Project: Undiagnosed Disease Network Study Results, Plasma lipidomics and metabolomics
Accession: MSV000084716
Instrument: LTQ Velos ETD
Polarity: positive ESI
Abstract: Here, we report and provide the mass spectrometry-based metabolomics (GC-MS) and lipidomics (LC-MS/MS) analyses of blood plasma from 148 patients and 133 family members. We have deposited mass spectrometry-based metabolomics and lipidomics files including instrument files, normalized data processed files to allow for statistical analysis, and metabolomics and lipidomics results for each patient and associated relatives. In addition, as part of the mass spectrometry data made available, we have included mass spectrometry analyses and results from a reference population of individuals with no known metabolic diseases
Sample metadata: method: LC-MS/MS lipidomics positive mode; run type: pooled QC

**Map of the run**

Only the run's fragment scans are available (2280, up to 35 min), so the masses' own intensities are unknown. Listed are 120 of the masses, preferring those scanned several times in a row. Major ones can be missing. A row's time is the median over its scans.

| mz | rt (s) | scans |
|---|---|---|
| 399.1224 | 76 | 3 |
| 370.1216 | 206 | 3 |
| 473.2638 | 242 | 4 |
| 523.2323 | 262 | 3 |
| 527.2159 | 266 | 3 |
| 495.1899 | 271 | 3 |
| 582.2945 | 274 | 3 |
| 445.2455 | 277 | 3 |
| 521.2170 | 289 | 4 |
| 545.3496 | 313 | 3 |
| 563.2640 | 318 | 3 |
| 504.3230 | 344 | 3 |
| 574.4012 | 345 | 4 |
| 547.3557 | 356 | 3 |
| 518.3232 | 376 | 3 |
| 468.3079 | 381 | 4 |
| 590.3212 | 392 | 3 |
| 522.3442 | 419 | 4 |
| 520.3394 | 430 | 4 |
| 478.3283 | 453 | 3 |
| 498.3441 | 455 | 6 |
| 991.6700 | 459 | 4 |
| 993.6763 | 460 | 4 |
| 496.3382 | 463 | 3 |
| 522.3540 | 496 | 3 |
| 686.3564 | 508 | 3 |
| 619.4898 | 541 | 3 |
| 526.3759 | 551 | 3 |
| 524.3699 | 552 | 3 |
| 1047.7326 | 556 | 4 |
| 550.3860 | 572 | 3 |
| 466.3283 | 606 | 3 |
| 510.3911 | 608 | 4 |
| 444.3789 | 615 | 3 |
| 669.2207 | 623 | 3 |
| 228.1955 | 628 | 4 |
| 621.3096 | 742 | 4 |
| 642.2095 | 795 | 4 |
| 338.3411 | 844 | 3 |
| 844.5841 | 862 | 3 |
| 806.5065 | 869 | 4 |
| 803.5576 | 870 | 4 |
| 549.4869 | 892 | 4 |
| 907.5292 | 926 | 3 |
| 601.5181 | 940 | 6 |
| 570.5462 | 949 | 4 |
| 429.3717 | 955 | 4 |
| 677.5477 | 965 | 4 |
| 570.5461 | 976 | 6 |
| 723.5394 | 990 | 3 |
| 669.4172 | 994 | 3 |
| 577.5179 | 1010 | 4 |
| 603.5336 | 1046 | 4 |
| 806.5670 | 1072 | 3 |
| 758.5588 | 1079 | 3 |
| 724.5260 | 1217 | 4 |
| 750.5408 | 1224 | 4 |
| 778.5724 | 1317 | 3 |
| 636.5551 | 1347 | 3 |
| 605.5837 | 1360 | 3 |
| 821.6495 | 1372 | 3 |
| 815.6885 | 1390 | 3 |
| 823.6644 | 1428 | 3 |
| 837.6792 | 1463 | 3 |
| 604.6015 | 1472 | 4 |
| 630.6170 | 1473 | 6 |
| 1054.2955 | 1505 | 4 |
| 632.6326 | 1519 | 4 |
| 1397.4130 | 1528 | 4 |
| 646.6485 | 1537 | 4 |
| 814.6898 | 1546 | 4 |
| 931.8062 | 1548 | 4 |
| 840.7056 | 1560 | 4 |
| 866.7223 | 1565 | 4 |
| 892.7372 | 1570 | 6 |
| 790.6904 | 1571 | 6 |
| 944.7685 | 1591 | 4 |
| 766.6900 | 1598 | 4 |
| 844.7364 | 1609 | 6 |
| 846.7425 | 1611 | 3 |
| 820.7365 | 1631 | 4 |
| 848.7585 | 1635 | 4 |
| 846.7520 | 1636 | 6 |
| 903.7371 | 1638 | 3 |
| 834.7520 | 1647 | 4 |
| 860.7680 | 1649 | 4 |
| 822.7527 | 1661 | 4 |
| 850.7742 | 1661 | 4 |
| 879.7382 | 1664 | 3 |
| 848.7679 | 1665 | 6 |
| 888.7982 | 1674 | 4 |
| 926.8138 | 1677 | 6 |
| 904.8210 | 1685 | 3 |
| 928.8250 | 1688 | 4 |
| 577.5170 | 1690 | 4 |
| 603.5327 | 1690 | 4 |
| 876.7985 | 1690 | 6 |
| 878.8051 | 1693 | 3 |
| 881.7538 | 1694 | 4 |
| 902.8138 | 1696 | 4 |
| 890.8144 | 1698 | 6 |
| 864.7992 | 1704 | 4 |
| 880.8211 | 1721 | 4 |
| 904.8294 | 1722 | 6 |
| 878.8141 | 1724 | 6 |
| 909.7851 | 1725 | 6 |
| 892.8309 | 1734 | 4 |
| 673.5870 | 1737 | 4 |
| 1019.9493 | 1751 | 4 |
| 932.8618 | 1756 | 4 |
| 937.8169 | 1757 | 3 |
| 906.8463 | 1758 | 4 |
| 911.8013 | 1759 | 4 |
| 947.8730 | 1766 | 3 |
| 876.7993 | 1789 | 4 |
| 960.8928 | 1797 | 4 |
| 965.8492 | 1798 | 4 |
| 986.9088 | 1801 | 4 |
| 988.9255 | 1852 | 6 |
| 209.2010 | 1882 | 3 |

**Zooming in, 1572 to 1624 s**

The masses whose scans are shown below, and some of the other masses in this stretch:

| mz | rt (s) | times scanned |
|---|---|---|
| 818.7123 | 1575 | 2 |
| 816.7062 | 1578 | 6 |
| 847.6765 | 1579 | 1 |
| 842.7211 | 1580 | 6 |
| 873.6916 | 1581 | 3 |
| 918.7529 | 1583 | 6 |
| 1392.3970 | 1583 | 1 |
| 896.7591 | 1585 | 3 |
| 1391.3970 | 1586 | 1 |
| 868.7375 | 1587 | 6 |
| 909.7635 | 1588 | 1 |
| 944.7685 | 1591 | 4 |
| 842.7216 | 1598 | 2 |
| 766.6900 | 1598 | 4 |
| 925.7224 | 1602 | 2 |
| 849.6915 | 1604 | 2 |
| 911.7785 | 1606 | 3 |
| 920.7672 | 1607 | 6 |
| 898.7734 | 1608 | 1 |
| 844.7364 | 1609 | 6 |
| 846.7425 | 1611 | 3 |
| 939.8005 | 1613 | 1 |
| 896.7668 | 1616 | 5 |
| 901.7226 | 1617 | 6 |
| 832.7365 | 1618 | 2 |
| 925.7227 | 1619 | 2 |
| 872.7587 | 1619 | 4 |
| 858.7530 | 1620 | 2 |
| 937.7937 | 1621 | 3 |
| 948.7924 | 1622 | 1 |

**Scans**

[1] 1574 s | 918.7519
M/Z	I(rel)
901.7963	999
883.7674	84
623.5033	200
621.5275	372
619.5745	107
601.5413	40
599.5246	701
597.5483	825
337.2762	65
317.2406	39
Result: Best ion formula, uncertain: C59H100NO6+. (p = 0.82). Likely class: Glycerolipids.
Peaks: 623.5033: C41H67O4+; 601.5413: C36H73O6+; 599.5246: C36H71O6+; 597.5483: C40H71NO2+•

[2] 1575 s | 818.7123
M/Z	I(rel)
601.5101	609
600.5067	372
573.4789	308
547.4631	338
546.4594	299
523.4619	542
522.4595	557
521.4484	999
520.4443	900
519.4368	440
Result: Best ion formula, uncertain: C51H94NO6+. The selected precursor is its M+2 isotope peak.

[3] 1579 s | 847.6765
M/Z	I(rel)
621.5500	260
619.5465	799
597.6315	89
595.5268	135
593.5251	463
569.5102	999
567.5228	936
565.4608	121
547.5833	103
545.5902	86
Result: Ion formula C53H92NaO6+; adduct and structure open. This scan alone may not settle the call.

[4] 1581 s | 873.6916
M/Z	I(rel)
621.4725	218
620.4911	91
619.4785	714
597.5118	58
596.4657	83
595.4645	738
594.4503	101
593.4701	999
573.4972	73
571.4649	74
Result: Best ion formula, uncertain: C55H94NaO6+. This scan alone may not settle the call.

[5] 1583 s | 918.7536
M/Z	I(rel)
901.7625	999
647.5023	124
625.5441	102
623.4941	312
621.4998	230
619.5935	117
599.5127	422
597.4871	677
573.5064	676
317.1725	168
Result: Best ion formula, uncertain: C59H100NO6+. (p = 0.85).
Peaks: 647.5023: C43H67O4+; 625.5441: C41H71NO3+•; 597.4871: C39H65O4+; 573.5064: C34H69O6+

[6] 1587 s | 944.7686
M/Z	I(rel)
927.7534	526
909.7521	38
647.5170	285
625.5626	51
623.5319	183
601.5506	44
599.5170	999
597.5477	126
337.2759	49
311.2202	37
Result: Best ion formula, uncertain: C61H102NO6+.
Peaks: 599.5170: C43H67O+; 597.5477: C40H71NO2+•

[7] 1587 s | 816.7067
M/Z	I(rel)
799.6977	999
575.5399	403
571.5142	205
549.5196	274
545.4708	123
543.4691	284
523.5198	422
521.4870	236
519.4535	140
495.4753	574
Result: Best ion formula, uncertain: C51H94NO6+.

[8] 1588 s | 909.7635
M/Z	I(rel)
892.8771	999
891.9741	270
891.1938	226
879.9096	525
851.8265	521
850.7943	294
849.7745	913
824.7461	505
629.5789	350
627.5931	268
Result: Best ion formula, uncertain: C57H101N2O6+. This ion alone may not settle the call.

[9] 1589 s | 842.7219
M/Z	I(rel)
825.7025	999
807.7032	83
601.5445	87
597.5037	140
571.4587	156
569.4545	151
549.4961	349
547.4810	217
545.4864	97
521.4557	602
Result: Ion formula C53H96NO6+; adduct and structure open.

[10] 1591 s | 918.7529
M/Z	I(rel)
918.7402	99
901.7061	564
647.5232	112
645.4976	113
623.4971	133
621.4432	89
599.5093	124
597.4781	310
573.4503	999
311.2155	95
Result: Best ion formula, uncertain: C59H100NO6+.
Peaks: 647.5232: C40H71O6+; 645.4976: C39H67NO6+•; 573.4503: C36H61O5+

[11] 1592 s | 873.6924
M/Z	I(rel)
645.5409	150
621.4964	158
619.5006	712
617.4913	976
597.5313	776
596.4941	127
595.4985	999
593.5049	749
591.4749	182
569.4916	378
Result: Best ion formula, uncertain: C55H94NaO6+. This scan alone may not settle the call.

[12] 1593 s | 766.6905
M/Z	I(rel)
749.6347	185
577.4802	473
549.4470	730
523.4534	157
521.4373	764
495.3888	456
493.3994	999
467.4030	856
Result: Best ion formula, uncertain: C47H92NO6+. Much of the strong signal is not assigned to this ion.

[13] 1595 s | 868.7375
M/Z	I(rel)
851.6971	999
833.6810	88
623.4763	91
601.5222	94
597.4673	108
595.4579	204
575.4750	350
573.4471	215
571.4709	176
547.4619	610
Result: Best ion formula, uncertain: C55H98NO6+.

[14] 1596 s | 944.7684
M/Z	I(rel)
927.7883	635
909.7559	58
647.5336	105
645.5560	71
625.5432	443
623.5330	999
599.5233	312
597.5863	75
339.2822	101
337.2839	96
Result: Best ion formula, uncertain: C61H102NO6+.

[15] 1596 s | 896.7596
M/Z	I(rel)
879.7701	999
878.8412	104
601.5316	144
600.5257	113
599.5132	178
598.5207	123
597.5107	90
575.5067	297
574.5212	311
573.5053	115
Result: Best ion formula, uncertain: C57H100NO6+. The selected precursor is its M+2 isotope peak.

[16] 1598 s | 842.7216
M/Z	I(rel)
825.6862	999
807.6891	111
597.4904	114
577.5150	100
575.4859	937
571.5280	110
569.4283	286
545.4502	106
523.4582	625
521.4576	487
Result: Ion formula C53H96NO6+; adduct and structure open.

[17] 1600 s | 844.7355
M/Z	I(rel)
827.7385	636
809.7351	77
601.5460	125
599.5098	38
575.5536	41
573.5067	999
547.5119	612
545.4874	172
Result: Ion formula C53H98NO6+; adduct and structure open. This scan alone may not settle the call. (p = 0.97).
Peaks: 827.7385: C53H97NO5+•; 573.5067: C34H69O6+

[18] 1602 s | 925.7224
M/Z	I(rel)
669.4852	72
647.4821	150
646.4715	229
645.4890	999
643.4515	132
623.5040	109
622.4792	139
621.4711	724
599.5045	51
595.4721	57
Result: Best ion formula, uncertain: C59H98NaO6+. This scan alone may not settle the call.

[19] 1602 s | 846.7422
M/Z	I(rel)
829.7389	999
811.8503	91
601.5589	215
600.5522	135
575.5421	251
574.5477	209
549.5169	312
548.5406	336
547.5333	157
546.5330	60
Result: Best ion formula, uncertain: C53H98NO6+. The selected precursor is its M+2 isotope peak.

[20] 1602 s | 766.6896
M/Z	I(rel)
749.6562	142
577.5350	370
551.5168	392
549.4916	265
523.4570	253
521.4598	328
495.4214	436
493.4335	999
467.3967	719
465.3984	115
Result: Ion formula C47H92NO6+; adduct and structure open.

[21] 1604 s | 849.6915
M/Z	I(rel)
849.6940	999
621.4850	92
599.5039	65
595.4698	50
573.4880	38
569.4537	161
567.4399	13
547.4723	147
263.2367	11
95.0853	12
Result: Best ion formula, uncertain: C53H94NaO6+.
Peaks: 849.6940: C53H94NaO6+ (precursor); 621.4850: C39H66NaO4+; 599.5039: C39H67O4+; 573.4880: C37H65O4+; 547.4723: C35H63O4+; 263.2367: C18H31O+; 95.0853: C7H11+

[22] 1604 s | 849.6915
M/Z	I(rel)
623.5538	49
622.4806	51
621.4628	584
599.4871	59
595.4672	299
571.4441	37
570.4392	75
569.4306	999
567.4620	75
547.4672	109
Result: Ion formula C53H94NaO6+; adduct and structure open. This scan alone may not settle the call.

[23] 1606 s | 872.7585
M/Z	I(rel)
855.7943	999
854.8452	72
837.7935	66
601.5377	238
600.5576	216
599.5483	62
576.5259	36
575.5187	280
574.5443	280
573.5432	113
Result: Ion formula C55H100NO6+; adduct and structure open. The selected precursor is its M+2 isotope peak.

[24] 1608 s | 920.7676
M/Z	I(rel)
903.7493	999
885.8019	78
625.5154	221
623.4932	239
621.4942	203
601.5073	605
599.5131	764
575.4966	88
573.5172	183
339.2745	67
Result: Ion formula C59H102NO6+; adduct and structure open.

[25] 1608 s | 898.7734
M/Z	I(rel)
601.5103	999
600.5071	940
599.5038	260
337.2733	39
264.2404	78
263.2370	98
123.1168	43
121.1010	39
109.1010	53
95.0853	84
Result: Ion formula C57H102NO6+; adduct and structure open. The selected precursor is its M+2 isotope peak.

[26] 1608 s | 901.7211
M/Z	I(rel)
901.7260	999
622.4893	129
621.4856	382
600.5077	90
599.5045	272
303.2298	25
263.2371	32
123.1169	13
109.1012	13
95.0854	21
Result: Best ion formula, uncertain: C57H98NaO6+.
Peaks: 901.7260: C57H98NaO6+ (precursor); 599.5045: C39H67O4+; 303.2298: C18H32NaO2+; 263.2371: C18H31O+; 95.0854: C7H11+

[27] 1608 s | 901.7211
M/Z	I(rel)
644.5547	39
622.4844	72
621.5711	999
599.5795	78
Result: Ion formula C57H98NaO6+; adduct and structure open. This scan alone may not settle the call.

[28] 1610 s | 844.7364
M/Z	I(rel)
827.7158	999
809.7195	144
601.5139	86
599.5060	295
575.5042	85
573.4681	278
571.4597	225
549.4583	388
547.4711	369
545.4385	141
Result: Ion formula C53H98NO6+; adduct and structure open. This scan alone may not settle the call.

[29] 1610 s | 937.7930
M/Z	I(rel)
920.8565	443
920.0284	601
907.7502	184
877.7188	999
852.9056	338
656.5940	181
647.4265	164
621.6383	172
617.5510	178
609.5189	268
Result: Best ion formula, uncertain: C59H105N2O6+. This ion alone may not settle the call.

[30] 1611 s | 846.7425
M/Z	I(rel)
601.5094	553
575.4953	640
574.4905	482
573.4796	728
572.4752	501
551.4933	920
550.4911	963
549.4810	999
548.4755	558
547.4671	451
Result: Best ion formula, uncertain: C53H98NO6+. The selected precursor is its M+2 isotope peak.

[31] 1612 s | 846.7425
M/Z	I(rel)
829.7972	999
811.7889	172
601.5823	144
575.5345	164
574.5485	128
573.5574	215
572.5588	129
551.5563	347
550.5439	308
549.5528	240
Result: Ion formula C53H98NO6+; adduct and structure open. The selected precursor is its M+2 isotope peak.

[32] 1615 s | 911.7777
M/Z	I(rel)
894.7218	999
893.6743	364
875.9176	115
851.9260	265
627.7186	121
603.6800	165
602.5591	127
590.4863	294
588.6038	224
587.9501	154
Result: Best ion formula, uncertain: C57H103N2O6+. This ion alone may not settle the call.

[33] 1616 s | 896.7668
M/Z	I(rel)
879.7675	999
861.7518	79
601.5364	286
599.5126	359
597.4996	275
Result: Ion formula C57H102NO6+; adduct and structure open. This scan alone may not settle the call. (p = 0.98).
Peaks: 879.7675: C57H101NO5+•

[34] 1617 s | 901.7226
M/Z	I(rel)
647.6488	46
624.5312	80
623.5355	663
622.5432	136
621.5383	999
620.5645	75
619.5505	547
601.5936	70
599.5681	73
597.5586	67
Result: Best ion formula, uncertain: C57H98NaO6+. This scan alone may not settle the call. (p = 0.73).
Peaks: 647.6488: C47H83+; 623.5355: C40H72NaO3+; 601.5936: C41H77O2+

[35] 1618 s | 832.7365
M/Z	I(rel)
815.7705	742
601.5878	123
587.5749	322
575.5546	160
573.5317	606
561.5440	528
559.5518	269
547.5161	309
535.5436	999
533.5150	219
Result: Best ion formula, uncertain: C52H98NO6+.

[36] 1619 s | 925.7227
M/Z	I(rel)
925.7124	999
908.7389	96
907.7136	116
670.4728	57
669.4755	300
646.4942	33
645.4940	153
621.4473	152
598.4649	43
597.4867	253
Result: Best ion formula, uncertain: C61H97O6+. This scan alone may not settle the call.

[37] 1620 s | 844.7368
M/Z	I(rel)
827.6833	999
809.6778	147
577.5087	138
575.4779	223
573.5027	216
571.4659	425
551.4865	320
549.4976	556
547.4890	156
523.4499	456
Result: Ion formula C53H98NO6+; adduct and structure open. Much of the strong signal is not assigned to this ion.

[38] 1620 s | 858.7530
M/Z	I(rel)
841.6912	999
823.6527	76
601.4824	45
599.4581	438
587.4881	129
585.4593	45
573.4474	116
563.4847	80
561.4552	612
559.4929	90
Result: Best ion formula, uncertain: C54H100NO6+. This scan alone may not settle the call. Much of the strong signal is not assigned to this ion.

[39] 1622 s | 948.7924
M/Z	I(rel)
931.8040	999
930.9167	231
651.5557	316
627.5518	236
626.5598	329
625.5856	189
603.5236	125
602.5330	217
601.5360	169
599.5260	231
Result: Ion formula C61H104NO6+; adduct and structure open. The selected precursor is its M+2 isotope peak.

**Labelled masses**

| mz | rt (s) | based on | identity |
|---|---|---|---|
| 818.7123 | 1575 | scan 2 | perhaps an isotope peak of C51H94NO6+ |
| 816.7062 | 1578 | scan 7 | tentatively C51H94NO6+ |
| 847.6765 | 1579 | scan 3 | probably C53H92NaO6+ |
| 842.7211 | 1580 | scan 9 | probably C53H96NO6+ |
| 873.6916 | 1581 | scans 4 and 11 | tentatively C55H94NaO6+ |
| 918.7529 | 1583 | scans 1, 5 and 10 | tentatively C59H100NO6+ |
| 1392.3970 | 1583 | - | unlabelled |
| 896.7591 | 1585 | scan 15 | perhaps an isotope peak of C57H100NO6+ |
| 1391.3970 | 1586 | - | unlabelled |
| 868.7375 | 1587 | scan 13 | tentatively C55H98NO6+ |
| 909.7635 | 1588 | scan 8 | tentatively C57H101N2O6+ |
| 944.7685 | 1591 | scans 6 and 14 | tentatively C61H102NO6+ |
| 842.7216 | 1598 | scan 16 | probably C53H96NO6+ |
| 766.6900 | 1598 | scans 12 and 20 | tentatively C47H92NO6+ (the spectrum may be mixed) |
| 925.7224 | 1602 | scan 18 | tentatively C59H98NaO6+ |
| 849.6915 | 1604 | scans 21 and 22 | tentatively C53H94NaO6+ |
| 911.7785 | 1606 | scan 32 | tentatively C57H103N2O6+ |
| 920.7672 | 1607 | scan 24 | probably C59H102NO6+ |
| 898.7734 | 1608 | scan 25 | perhaps an isotope peak of C57H102NO6+ |
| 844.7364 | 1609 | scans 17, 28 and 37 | probably C53H98NO6+ |
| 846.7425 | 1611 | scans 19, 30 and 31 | perhaps an isotope peak of C53H98NO6+ |
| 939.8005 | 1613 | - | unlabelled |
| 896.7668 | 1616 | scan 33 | probably C57H102NO6+ |
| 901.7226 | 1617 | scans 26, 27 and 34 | tentatively C57H98NaO6+ |
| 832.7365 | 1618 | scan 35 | tentatively C52H98NO6+ |
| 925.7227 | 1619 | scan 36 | tentatively C61H97O6+ |
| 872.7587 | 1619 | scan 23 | perhaps an isotope peak of C55H100NO6+ |
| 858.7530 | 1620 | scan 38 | tentatively C54H100NO6+ (the spectrum may be mixed) |
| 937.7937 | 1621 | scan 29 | tentatively C59H105N2O6+ |
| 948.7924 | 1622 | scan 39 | perhaps an isotope peak of C61H104NO6+ |